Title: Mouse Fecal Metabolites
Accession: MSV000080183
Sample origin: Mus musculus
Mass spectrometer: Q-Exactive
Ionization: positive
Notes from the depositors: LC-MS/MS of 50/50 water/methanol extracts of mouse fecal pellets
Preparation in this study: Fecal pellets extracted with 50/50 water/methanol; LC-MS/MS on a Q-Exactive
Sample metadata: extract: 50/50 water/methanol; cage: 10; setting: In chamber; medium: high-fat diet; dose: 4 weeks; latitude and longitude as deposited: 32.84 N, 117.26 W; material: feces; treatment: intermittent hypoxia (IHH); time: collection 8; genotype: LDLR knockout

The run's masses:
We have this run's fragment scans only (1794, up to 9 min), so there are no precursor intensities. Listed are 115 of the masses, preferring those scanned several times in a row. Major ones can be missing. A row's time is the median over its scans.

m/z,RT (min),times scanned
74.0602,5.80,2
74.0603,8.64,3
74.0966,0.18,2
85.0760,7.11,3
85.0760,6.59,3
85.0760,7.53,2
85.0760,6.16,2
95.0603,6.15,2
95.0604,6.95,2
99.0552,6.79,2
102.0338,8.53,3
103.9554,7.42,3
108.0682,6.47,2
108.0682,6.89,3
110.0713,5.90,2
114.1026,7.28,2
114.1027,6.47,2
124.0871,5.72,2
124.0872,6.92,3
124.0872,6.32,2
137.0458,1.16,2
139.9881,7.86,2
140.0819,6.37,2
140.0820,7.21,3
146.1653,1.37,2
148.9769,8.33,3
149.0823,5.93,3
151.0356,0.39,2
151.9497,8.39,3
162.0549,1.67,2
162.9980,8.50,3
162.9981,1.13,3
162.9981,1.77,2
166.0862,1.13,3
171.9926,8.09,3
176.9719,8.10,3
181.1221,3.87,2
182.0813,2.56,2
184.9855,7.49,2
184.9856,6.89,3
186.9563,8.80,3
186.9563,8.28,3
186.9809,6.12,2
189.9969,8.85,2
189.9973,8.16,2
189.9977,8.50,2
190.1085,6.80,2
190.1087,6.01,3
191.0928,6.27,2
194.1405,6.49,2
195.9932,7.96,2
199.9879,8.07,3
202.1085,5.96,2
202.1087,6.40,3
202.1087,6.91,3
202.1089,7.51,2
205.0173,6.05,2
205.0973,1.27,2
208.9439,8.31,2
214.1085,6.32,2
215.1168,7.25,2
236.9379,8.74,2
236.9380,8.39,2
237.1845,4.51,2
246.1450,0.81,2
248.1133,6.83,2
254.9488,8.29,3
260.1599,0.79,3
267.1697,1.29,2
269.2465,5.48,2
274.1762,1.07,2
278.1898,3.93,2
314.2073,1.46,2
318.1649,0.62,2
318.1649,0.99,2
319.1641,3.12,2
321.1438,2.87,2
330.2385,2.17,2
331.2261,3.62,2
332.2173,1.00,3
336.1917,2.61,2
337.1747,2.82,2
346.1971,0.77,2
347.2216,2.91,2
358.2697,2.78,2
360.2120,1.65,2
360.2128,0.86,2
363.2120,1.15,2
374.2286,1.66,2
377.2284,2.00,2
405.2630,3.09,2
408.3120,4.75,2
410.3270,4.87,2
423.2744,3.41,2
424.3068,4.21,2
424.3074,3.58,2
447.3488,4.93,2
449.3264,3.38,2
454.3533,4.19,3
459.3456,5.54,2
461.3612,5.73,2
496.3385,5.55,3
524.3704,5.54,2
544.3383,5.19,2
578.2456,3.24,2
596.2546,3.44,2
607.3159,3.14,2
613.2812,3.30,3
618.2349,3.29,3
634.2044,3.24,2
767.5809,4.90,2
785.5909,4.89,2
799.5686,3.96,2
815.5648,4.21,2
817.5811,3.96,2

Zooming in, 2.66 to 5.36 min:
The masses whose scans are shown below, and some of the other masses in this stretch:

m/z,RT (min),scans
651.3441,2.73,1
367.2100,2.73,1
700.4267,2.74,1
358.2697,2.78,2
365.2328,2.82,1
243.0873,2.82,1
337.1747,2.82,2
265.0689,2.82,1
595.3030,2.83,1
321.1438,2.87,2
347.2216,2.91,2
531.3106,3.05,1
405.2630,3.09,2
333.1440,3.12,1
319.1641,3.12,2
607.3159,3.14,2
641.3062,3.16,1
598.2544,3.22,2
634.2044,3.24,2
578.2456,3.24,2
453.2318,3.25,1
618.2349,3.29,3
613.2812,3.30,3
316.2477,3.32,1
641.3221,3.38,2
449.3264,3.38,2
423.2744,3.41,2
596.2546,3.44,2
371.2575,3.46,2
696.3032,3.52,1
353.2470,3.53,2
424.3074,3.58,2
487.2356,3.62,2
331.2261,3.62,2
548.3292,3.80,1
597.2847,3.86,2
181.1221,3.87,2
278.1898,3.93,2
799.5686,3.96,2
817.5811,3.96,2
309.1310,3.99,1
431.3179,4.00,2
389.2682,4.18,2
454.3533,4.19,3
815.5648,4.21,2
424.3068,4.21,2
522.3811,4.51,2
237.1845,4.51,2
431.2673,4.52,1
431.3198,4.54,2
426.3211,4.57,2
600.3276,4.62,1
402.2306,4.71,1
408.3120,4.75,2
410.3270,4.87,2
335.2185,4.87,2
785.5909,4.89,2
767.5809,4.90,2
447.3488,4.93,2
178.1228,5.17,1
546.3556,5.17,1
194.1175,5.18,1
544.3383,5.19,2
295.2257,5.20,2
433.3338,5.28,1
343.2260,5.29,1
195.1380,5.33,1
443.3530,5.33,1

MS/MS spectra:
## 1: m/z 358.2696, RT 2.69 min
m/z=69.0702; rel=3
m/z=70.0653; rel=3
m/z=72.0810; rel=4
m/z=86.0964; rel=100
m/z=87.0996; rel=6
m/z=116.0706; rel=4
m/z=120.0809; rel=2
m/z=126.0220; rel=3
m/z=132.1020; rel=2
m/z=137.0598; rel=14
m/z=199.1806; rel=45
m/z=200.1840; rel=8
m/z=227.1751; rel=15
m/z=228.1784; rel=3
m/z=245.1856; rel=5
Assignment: Likely formula C18H35N3O4 ([M+H]+, ion C18H36N3O4+).
Assigned peaks: m/z 245.1856 C12H25N2O3+ (C6H11NO lost); m/z 227.1751 C12H23N2O2+ (C6H13NO2 lost); m/z 199.1806 C11H23N2O+ (C7H13NO3 lost); m/z 137.0598 C8H9O2+; m/z 116.0706 C5H10NO2+; m/z 86.0964 C5H12N+; m/z 72.0810 C4H10N+
Possible structures for C18H35N3O4 [M+H]+ (probability): Leu-leu-leu, CC(C)CC(N)C(=O)NC(CC(C)C)C(=O)NC(CC(C)C)C(=O)O, p=15%; Ile-Ile-Ile, CCC(C)C(N)C(=O)NC(C(=O)NC(C(=O)O)C(C)CC)C(C)CC, p=4%; other, p=81%

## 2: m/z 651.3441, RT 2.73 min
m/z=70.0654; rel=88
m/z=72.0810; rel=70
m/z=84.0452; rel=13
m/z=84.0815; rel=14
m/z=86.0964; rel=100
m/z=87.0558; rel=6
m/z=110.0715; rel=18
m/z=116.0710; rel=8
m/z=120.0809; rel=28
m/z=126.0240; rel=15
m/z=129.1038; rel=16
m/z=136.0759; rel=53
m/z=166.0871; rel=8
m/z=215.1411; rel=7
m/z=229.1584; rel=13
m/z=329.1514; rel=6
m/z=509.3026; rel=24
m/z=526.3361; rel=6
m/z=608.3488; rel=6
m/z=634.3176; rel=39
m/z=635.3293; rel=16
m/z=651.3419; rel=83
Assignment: Precursor loses NH3 to 634.3176. Low-mass fragments fit 120.0809 C8H10N+, 116.0710 C5H10NO2+, 87.0558 C3H7N2O+, 86.0964 C5H12N+, 84.0815 C5H10N+, 84.0452 C4H6NO+, 72.0810 C4H10N+, 70.0654 C4H8N+. Candidate ion formulas, none certain: C41H43N6O2+, score 0.15; C40H48ClN4O2+, score 0.14. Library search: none.

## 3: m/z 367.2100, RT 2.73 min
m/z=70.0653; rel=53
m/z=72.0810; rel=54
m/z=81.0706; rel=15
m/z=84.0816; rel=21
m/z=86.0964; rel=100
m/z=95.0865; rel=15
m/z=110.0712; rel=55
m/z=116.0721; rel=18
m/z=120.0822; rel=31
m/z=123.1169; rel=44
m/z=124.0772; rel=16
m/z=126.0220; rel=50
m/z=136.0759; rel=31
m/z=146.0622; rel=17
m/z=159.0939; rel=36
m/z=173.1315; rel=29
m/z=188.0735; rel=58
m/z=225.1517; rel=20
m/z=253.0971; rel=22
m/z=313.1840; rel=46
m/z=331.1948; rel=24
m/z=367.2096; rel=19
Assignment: Low-mass fragments fit 123.1169 C9H15+, 95.0865 C7H11+, 86.0964 C5H12N+, 84.0816 C5H10N+, 81.0706 C6H9+, 72.0810 C4H10N+, 70.0653 C4H8N+. No confident formula. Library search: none.

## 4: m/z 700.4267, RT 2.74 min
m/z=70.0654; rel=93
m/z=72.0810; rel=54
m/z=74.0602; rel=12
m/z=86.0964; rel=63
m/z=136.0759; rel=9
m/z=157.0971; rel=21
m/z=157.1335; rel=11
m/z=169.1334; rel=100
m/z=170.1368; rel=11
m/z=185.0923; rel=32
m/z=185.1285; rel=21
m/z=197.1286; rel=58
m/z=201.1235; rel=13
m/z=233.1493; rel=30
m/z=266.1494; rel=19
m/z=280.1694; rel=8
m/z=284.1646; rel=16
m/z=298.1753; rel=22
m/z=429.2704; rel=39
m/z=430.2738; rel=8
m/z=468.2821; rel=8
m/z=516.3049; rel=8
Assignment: Likely formula C32H57N7O10 ([M+H]+, ion C32H58N7O10+). A better scan would help confirm this.
Assigned peaks: m/z 516.3049 C23H42N5O8+ (C9H16N2O2 lost); m/z 284.1646 C18H22NO2+; m/z 280.1694 C19H22NO+; m/z 266.1494 C13H20N3O3+; m/z 201.1235 C9H17N2O3+; m/z 197.1286 C10H17N2O2+; m/z 185.1285 C9H17N2O2+; m/z 185.0923 C8H13N2O3+; m/z 169.1334 C9H17N2O+; m/z 157.1335 C8H17N2O+; m/z 157.0971 C7H13N2O2+; m/z 136.0759 C8H10NO+; m/z 86.0964 C5H12N+; m/z 74.0602 C3H8NO+; m/z 72.0810 C4H10N+; m/z 70.0654 C4H8N+

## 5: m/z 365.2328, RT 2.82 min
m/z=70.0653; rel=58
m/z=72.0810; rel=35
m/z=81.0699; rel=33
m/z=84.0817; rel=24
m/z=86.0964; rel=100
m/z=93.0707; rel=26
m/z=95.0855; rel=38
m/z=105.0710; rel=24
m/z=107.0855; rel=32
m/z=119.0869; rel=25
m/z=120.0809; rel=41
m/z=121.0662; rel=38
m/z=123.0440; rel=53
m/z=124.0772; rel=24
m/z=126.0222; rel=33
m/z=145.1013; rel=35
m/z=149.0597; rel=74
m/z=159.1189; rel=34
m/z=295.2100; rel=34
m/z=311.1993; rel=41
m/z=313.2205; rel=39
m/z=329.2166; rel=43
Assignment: Precursor loses 3 H2O to 311.1993. Low-mass fragments fit 145.1013 C11H13+, 120.0809 C8H10N+, 107.0855 C8H11+, 105.0710 C8H9+, 95.0855 C7H11+, 93.0707 C7H9+, 86.0964 C5H12N+, 84.0817 C5H10N+, 81.0699 C6H9+, 72.0810 C4H10N+, 70.0653 C4H8N+. No confident formula. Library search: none.

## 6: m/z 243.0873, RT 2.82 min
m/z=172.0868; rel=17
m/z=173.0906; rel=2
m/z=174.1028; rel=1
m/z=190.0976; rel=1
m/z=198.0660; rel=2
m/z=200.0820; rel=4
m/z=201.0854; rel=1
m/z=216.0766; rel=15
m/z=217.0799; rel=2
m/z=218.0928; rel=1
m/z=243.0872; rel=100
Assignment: [M+H]+, C12H10N4O2, Cc1cc2nc3[nH]c(=O)[nH]c(=O)c3nc2cc1C, lumichrome [level 2].
Assigned peaks: m/z 243.0872 C12H11N4O2+ (precursor); m/z 216.0766 C11H10N3O2+ (HCN lost); m/z 200.0820 C11H10N3O+ (HNCO lost); m/z 198.0660 C11H8N3O+ (CH3NO lost); m/z 172.0868 C10H10N3+ (C2HNO2 lost)

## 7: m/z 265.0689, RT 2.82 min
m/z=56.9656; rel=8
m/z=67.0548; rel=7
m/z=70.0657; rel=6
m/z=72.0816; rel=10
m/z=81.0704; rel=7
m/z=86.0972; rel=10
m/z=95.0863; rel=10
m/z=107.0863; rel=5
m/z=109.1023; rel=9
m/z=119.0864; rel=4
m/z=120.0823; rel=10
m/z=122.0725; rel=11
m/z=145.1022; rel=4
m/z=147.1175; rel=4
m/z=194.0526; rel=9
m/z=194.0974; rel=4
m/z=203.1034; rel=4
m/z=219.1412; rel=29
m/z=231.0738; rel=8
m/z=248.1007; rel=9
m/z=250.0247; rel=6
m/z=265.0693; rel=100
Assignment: Appears at about the same time as scan 6, and together they fit one molecule, C12H10N4O2, as [M+H]+ there and [M+Na]+ here. The ion is then C12H10N4NaO2+.

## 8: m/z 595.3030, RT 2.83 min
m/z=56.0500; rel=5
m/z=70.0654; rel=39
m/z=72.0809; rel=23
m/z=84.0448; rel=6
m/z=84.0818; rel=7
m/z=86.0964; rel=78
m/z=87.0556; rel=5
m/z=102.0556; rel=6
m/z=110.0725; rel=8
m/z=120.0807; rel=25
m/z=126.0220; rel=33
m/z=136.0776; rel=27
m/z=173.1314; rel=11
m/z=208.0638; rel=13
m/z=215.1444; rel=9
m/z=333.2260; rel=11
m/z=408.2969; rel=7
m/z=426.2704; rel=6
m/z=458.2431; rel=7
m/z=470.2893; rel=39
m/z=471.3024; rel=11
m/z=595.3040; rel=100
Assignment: Low-mass fragments fit 120.0807 C8H10N+, 102.0556 C4H8NO2+, 87.0556 C3H7N2O+, 86.0964 C5H12N+, 84.0818 C5H10N+, 84.0448 C4H6NO+, 72.0809 C4H10N+, 70.0654 C4H8N+, 56.0500 C3H6N+. No confident formula. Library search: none.

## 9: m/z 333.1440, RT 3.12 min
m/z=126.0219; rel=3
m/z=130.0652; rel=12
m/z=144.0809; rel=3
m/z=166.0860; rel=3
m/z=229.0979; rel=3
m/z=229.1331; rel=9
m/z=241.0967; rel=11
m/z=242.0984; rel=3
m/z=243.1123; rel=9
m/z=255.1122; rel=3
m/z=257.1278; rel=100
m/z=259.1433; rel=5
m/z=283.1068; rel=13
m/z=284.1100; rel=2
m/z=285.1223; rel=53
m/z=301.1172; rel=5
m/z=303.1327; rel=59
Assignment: Precursor loses CH2O to 303.1327, C8H13NO5 to 130.0652. Low-mass fragments fit 130.0652 C9H8N+. Candidate ion formulas, none certain: C17H21N2O5+, score 0.50. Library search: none.

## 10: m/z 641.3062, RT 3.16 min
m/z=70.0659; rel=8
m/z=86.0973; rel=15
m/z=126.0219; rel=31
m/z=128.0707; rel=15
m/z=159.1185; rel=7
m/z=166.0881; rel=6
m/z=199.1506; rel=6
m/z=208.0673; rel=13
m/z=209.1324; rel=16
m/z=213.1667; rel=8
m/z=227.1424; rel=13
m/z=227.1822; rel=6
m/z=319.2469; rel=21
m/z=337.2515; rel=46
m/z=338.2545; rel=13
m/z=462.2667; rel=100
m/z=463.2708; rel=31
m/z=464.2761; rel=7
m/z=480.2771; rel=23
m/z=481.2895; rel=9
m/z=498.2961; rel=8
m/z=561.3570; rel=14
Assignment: Low-mass fragments fit 86.0973 C5H12N+, 70.0659 C4H8N+. No confident formula. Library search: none.

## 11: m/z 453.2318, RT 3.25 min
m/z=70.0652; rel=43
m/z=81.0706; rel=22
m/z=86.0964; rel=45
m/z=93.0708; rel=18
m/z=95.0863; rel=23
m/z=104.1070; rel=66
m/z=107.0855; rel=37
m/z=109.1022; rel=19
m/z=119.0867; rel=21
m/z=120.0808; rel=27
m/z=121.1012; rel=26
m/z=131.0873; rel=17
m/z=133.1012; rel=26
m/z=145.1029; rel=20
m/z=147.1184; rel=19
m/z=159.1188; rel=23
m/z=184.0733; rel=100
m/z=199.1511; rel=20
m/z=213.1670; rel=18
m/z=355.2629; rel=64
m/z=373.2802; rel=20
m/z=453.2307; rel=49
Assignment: Low-mass fragments fit 133.1012 C10H13+, 121.1012 C9H13+, 120.0808 C8H10N+, 119.0867 C9H11+, 109.1022 C8H13+, 107.0855 C8H11+, 104.1070 C5H14NO+, 95.0863 C7H11+, 93.0708 C7H9+, 86.0964 C5H12N+, 81.0706 C6H9+, 70.0652 C4H8N+. No confident formula. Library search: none.

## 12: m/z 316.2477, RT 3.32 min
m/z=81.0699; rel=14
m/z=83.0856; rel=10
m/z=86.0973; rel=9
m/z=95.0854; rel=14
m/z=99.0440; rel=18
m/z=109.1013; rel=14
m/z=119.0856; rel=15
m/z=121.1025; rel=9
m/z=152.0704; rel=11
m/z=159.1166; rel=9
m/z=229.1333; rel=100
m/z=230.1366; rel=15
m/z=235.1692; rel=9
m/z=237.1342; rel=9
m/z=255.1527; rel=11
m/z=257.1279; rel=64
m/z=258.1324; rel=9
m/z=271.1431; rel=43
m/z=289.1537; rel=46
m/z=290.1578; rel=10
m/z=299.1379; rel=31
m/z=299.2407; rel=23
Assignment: Best ion formula, uncertain: C17H34NO4+. Some main peaks are unassigned, so the spectrum may be mixed.

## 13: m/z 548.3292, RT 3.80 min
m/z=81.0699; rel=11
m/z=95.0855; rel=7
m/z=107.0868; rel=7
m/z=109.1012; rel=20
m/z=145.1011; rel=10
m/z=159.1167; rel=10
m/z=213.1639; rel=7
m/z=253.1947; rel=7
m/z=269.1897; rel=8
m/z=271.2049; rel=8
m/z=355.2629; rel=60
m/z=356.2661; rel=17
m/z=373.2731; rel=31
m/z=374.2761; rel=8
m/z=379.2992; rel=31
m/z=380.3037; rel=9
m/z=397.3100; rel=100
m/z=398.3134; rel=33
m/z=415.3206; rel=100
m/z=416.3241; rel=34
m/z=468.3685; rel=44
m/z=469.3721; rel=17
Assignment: Best ion formula, uncertain: C27H50NO8S+. A better scan would help confirm this.
Assigned peaks: m/z 468.3685 C27H50NO5+ (SO3 lost); m/z 415.3206 C24H47O3S+ (C3H3NO5 lost); m/z 373.2731 C24H37O3+; m/z 355.2629 C24H35O2+; m/z 271.2049 C19H27O+; m/z 269.1897 C19H25O+; m/z 253.1947 C19H25+; m/z 213.1639 C16H21+; m/z 159.1167 C12H15+; m/z 145.1011 C11H13+; m/z 109.1012 C8H13+; m/z 107.0868 C8H11+; m/z 95.0855 C7H11+; m/z 81.0699 C6H9+

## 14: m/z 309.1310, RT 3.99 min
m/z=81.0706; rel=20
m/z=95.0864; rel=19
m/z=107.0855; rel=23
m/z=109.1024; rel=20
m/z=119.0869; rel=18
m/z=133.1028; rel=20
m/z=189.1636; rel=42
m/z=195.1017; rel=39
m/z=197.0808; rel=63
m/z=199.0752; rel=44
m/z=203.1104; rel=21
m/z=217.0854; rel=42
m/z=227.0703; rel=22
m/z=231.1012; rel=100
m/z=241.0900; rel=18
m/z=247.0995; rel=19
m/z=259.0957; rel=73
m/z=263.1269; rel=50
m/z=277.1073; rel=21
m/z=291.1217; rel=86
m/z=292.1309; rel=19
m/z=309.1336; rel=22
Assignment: Likely formula C16H20O6 ([M+H]+, ion C16H21O6+).
Assigned peaks: m/z 309.1336 C16H21O6+ (precursor); m/z 291.1217 C16H19O5+ (H2O lost); m/z 277.1073 C15H17O5+ (CH4O lost); m/z 263.1269 C15H19O4+ (CH2O2 lost); m/z 259.0957 C15H15O4+; m/z 231.1012 C14H15O3+ (C2H6O3 lost); m/z 227.0703 C14H11O3+; m/z 217.0854 C13H13O3+ (C3H8O3 lost); m/z 199.0752 C13H11O2+; m/z 197.0808 C10H13O4+ (C6H8O2 lost); m/z 195.1017 C11H15O3+ (C5H6O3 lost); m/z 109.1024 C8H13+; m/z 107.0855 C8H11+; m/z 95.0864 C7H11+; m/z 81.0706 C6H9+
Possible structures for C16H20O6 [M+H]+ (probability): COC1=C(OC)C(=O)C(CC=C(C)CCC(=O)O)=C(C)C1=O, p=10%; COC1=C(OC)C(=O)C(CCC2(C)CCC(=O)O2)=C(C)C1=O, p=7%; COCC12C(=O)C(OC)=CC(=O)C1CC=C(C)C2CC(=O)O, p=5%; other, p=78%

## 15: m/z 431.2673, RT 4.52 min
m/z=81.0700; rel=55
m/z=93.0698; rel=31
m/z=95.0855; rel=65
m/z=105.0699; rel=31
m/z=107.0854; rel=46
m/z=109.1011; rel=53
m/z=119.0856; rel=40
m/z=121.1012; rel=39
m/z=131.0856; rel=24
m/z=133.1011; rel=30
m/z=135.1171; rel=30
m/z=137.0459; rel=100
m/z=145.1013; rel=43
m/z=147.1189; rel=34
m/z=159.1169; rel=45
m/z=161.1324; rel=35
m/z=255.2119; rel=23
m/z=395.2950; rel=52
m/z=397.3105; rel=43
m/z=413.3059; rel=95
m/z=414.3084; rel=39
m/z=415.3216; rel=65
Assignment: Low-mass fragments fit 161.1324 C12H17+, 159.1169 C12H15+, 145.1013 C11H13+, 135.1171 C10H15+, 133.1011 C10H13+, 131.0856 C10H11+, 121.1012 C9H13+, 119.0856 C9H11+, 109.1011 C8H13+, 107.0854 C8H11+, 105.0699 C8H9+, 95.0855 C7H11+, 93.0698 C7H9+, 81.0700 C6H9+. No confident formula. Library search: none.

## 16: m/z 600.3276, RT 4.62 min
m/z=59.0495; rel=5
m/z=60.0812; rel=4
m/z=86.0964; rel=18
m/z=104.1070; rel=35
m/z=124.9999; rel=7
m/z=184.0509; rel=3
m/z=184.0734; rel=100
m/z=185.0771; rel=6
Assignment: Likely formula C30H50NO9P ([M+H]+, ion C30H51NO9P+). Class: Glycerophospholipids.
Assigned peaks: m/z 184.0734 C5H15NO4P+; m/z 124.9999 C2H6O4P+; m/z 104.1070 C5H14NO+; m/z 86.0964 C5H12N+; m/z 59.0495 C3H7O+

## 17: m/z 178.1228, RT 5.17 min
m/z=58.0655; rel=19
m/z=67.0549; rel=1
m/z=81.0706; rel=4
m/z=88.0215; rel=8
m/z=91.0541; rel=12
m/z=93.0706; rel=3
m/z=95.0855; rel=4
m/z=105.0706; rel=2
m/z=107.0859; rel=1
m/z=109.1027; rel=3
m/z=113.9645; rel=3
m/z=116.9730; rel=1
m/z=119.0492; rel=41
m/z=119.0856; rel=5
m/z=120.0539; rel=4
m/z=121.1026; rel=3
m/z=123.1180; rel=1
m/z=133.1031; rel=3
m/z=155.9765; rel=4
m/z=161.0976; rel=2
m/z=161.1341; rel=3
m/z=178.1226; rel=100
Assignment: Ion formula C11H16NO+; adduct and structure open.
Assigned peaks: m/z 178.1226 C11H16NO+ (precursor); m/z 119.0856 C9H11+ (C2H5NO lost); m/z 119.0492 C8H7O+ (C3H9N lost); m/z 105.0706 C8H9+ (C3H7NO lost); m/z 95.0855 C7H11+ (C4H5NO lost); m/z 93.0706 C7H9+ (C4H7NO lost); m/z 91.0541 C7H7+ (C4H9NO lost); m/z 81.0706 C6H9+ (C5H7NO lost); m/z 58.0655 C3H8N+ (C8H8O lost)
Possible structures for C11H16NO [M]+ (probability): (3-formylphenyl)methyl-trimethylazanium, C[N+](C)(C)Cc1cccc(C=O)c1, p=27%; (2-formylphenyl)methyl-trimethylazanium, C[N+](C)(C)Cc1ccccc1C=O, p=27%; trimethyl(phenacyl)azanium, C[N+](C)(C)CC(=O)c1ccccc1, p=16%; (4-formylphenyl)methyl-trimethylazanium, C[N+](C)(C)Cc1ccc(C=O)cc1, p=4%; other, p=26%

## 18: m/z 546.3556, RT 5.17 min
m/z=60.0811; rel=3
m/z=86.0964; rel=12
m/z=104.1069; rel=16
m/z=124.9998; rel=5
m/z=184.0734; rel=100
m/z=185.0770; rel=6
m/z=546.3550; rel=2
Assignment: Fragments are those of a lysophosphatidylcholine. Mass fits LPC 20:3, C28H52NO7P, as [M+H]+.
Assigned peaks: m/z 546.3550 C28H53NO7P+ (precursor); m/z 184.0734 C5H15NO4P+; m/z 124.9998 C2H6O4P+; m/z 104.1069 C5H14NO+; m/z 86.0964 C5H12N+

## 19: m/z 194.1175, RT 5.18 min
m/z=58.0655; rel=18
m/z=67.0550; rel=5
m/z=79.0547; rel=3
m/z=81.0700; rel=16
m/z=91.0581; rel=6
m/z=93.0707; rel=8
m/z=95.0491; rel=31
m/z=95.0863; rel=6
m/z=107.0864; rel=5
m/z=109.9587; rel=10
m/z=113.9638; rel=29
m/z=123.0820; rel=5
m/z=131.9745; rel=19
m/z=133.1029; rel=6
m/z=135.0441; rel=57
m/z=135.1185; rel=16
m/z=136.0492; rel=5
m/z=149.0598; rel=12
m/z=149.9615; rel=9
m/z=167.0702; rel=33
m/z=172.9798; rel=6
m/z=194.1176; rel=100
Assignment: Likely formula C11H15NO2 ([M+H]+, ion C11H16NO2+).
Assigned peaks: m/z 194.1176 C11H16NO2+ (precursor); m/z 149.0598 C9H9O2+ (C2H7N lost); m/z 135.0441 C8H7O2+ (C3H9N lost); m/z 107.0864 C8H11+ (C3H5NO2 lost); m/z 95.0863 C7H11+ (C4H5NO2 lost); m/z 95.0491 C6H7O+ (C5H9NO lost); m/z 93.0707 C7H9+ (C4H7NO2 lost); m/z 81.0700 C6H9+ (C5H7NO2 lost); m/z 79.0547 C6H7+ (C5H9NO2 lost); m/z 67.0550 C5H7+ (C6H9NO2 lost); m/z 58.0655 C3H8N+ (C8H8O2 lost)
Possible structures for C11H15NO2 [M+H]+ (probability): CNC(C)Cc1cccc(C(=O)O)c1 (in silico), p=6%; 1,3-Benzodioxolylbutanamine, CCC(N)Cc1ccc2c(c1)OCO2, p=5%; 3-isocyanatoadamantan-1-ol, O=C=NC12CC3CC(CC(O)(C3)C1)C2, p=5%; other, p=84%

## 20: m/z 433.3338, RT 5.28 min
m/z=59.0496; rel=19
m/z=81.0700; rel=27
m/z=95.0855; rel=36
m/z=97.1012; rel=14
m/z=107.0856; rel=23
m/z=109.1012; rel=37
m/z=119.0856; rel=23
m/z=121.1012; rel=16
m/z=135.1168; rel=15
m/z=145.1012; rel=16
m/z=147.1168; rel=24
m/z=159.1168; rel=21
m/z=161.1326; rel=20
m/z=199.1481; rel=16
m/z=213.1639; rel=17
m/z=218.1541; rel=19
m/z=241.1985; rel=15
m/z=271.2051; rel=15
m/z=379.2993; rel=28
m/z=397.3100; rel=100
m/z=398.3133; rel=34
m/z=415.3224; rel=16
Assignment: Ion formula C27H45O4+; adduct and structure open.
Assigned peaks: m/z 415.3224 C27H43O3+ (H2O lost); m/z 397.3100 C27H41O2+ (2 H2O lost); m/z 379.2993 C27H39O+ (3 H2O lost); m/z 271.2051 C19H27O+ (C8H18O3 lost); m/z 213.1639 C16H21+; m/z 199.1481 C15H19+; m/z 161.1326 C12H17+; m/z 159.1168 C12H15+; m/z 147.1168 C11H15+; m/z 145.1012 C11H13+; m/z 135.1168 C10H15+; m/z 121.1012 C9H13+; m/z 119.0856 C9H11+; m/z 109.1012 C8H13+; m/z 107.0856 C8H11+; m/z 97.1012 C7H13+; m/z 95.0855 C7H11+; m/z 81.0700 C6H9+; m/z 59.0496 C3H7O+

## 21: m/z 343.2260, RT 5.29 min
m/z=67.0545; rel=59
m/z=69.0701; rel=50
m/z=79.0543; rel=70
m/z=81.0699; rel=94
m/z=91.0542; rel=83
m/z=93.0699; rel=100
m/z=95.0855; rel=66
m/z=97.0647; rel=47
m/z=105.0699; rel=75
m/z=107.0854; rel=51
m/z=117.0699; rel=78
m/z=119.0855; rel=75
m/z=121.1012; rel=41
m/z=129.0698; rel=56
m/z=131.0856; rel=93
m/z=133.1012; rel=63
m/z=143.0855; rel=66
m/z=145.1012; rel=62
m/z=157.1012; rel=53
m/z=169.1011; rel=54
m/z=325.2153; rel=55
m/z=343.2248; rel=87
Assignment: Ion formula C22H31O3+; adduct and structure open.
Assigned peaks: m/z 343.2248 C22H31O3+ (precursor); m/z 325.2153 C22H29O2+ (H2O lost); m/z 169.1011 C13H13+ (C9H18O3 lost); m/z 157.1012 C12H13+ (C10H18O3 lost); m/z 145.1012 C11H13+ (C11H18O3 lost); m/z 143.0855 C11H11+; m/z 133.1012 C10H13+; m/z 131.0856 C10H11+; m/z 129.0698 C10H9+; m/z 121.1012 C9H13+; m/z 119.0855 C9H11+; m/z 117.0699 C9H9+; m/z 107.0854 C8H11+; m/z 105.0699 C8H9+; m/z 97.0647 C6H9O+; m/z 95.0855 C7H11+; m/z 93.0699 C7H9+; m/z 91.0542 C7H7+; m/z 81.0699 C6H9+; m/z 79.0543 C6H7+; m/z 69.0701 C5H9+; m/z 67.0545 C5H7+

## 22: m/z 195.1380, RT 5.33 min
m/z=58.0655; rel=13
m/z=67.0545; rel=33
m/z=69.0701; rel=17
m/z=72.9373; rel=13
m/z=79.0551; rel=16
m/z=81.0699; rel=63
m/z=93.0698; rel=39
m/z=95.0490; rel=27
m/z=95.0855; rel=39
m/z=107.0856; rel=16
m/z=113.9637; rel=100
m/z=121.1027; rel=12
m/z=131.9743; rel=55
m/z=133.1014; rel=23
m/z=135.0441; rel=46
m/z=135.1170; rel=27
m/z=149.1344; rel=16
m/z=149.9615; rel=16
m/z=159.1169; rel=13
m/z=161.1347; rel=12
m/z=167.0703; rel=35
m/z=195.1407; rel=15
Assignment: Ion formula C12H19O2+; adduct and structure open.
Assigned peaks: m/z 159.1169 C12H15+ (2 H2O lost); m/z 135.1170 C10H15+ (C2H4O2 lost); m/z 133.1014 C10H13+ (C2H6O2 lost); m/z 107.0856 C8H11+ (C4H8O2 lost); m/z 95.0855 C7H11+ (C5H8O2 lost); m/z 95.0490 C6H7O+ (C6H12O lost); m/z 93.0698 C7H9+ (C5H10O2 lost); m/z 81.0699 C6H9+ (C6H10O2 lost); m/z 79.0551 C6H7+ (C6H12O2 lost); m/z 69.0701 C5H9+ (C7H10O2 lost); m/z 67.0545 C5H7+ (C7H12O2 lost)

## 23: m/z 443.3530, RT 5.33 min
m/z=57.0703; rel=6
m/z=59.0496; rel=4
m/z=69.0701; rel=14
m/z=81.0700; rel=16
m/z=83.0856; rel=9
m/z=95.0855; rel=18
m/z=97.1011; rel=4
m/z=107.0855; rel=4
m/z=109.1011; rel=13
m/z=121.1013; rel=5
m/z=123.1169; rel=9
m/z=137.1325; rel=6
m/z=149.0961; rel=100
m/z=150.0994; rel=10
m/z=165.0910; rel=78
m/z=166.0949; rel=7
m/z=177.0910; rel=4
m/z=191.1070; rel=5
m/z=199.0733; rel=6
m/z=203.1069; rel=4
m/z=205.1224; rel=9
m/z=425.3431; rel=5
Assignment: Ion formula C29H47O3+; adduct and structure open. Class: Prenol lipids.
Assigned peaks: m/z 425.3431 C29H45O2+ (H2O lost); m/z 205.1224 C13H17O2+; m/z 191.1070 C12H15O2+; m/z 165.0910 C10H13O2+; m/z 149.0961 C10H13O+; m/z 137.1325 C10H17+; m/z 123.1169 C9H15+; m/z 121.1013 C9H13+; m/z 109.1011 C8H13+; m/z 107.0855 C8H11+; m/z 97.1011 C7H13+; m/z 95.0855 C7H11+; m/z 83.0856 C6H11+; m/z 81.0700 C6H9+; m/z 69.0701 C5H9+; m/z 59.0496 C3H7O+; m/z 57.0703 C4H9+

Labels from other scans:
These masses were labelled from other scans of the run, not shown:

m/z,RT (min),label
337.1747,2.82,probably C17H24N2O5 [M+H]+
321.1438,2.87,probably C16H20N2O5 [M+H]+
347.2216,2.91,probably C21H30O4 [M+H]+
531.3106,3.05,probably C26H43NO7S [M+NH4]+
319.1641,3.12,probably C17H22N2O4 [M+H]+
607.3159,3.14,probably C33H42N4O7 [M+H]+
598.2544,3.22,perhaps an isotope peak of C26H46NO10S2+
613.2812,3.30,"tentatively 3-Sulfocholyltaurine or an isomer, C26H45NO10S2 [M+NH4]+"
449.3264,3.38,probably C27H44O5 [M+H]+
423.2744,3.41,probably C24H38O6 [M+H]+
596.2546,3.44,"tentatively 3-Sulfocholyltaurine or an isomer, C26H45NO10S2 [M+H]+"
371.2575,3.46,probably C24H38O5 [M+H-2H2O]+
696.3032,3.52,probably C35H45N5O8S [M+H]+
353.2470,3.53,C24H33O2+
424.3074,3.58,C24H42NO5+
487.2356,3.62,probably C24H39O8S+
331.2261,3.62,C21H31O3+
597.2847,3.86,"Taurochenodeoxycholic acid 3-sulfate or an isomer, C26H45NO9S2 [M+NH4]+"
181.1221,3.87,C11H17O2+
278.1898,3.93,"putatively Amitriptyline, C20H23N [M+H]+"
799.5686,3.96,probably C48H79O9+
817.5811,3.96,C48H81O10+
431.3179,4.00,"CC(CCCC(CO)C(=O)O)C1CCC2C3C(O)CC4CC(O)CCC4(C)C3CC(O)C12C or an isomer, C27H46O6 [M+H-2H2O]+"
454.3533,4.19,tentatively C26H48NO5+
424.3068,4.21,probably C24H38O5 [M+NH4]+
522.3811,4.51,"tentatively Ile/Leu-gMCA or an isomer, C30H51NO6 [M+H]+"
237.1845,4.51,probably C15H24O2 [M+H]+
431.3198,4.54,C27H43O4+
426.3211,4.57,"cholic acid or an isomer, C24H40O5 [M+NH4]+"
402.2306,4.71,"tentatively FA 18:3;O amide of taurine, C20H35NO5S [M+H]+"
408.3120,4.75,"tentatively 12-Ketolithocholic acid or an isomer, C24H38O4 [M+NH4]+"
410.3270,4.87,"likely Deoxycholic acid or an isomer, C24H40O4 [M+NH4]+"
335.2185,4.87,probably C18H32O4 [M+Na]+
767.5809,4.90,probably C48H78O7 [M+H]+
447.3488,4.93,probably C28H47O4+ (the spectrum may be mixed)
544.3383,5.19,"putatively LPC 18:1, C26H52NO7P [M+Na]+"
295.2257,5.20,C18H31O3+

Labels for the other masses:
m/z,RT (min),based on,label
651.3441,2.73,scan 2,unassigned
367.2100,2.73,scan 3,unassigned
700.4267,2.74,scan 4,probably C32H57N7O10 [M+H]+
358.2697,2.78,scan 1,probably C18H35N3O4 [M+H]+
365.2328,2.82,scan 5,unassigned
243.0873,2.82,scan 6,"putatively lumichrome, C12H10N4O2 [M+H]+"
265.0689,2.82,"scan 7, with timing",probably [M+Na]+ of the molecule that gives 243.0873 (putatively lumichrome)
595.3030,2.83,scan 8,unassigned
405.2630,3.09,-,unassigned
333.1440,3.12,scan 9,unassigned
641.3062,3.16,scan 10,unassigned
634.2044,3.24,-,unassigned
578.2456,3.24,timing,probably [M+H-H2O]+ of the molecule that gives 613.2812 (tentatively 3-Sulfocholyltaurine or an isomer)
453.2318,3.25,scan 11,unassigned
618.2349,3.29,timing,probably [M+Na]+ of the molecule that gives 613.2812 (tentatively 3-Sulfocholyltaurine or an isomer)
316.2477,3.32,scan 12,tentatively C17H34NO4+ (the spectrum may be mixed)
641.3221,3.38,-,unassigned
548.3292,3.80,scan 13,tentatively C27H50NO8S+
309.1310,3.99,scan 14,probably C16H20O6 [M+H]+
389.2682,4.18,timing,probably [M+H-H2O]+ of the molecule that gives 424.3068 (C24H38O5)
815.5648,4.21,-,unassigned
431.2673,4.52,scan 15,unassigned
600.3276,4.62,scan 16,probably C30H50NO9P [M+H]+
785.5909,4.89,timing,probably [2M+H]+ of the molecule that gives 410.3270 (likely Deoxycholic acid or an isomer)
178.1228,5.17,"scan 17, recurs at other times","C11H16NO+ (perhaps background, or a peak's tail)"
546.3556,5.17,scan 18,"LPC 20:3, C28H52NO7P [M+H]+"
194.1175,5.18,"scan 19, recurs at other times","probably C11H15NO2 [M+H]+ (perhaps background, or a peak's tail)"
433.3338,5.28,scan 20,C27H45O4+
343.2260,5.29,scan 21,C22H31O3+
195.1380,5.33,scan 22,C12H19O2+
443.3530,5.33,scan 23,C29H47O3+

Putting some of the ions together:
- At 2.82 min, 2 masses probably come from one molecule, putatively lumichrome (C12H10N4O2): 243.0873 [M+H]+ and 265.0689 [M+Na]+.
- At 3.30 min, 3 masses probably come from one molecule, tentatively 3-Sulfocholyltaurine or an isomer (C26H45NO10S2): 613.2812 [M+NH4]+, 618.2349 [M+Na]+ and 578.2456 [M+H-H2O]+.
- At 4.21 min, 2 masses probably come from one molecule, C24H38O5: 424.3068 [M+NH4]+ and 389.2682 [M+H-H2O]+.
- At 4.87 min, 2 masses probably come from one molecule, likely Deoxycholic acid or an isomer (C24H40O4): 410.3270 [M+NH4]+ and 785.5909 [2M+H]+.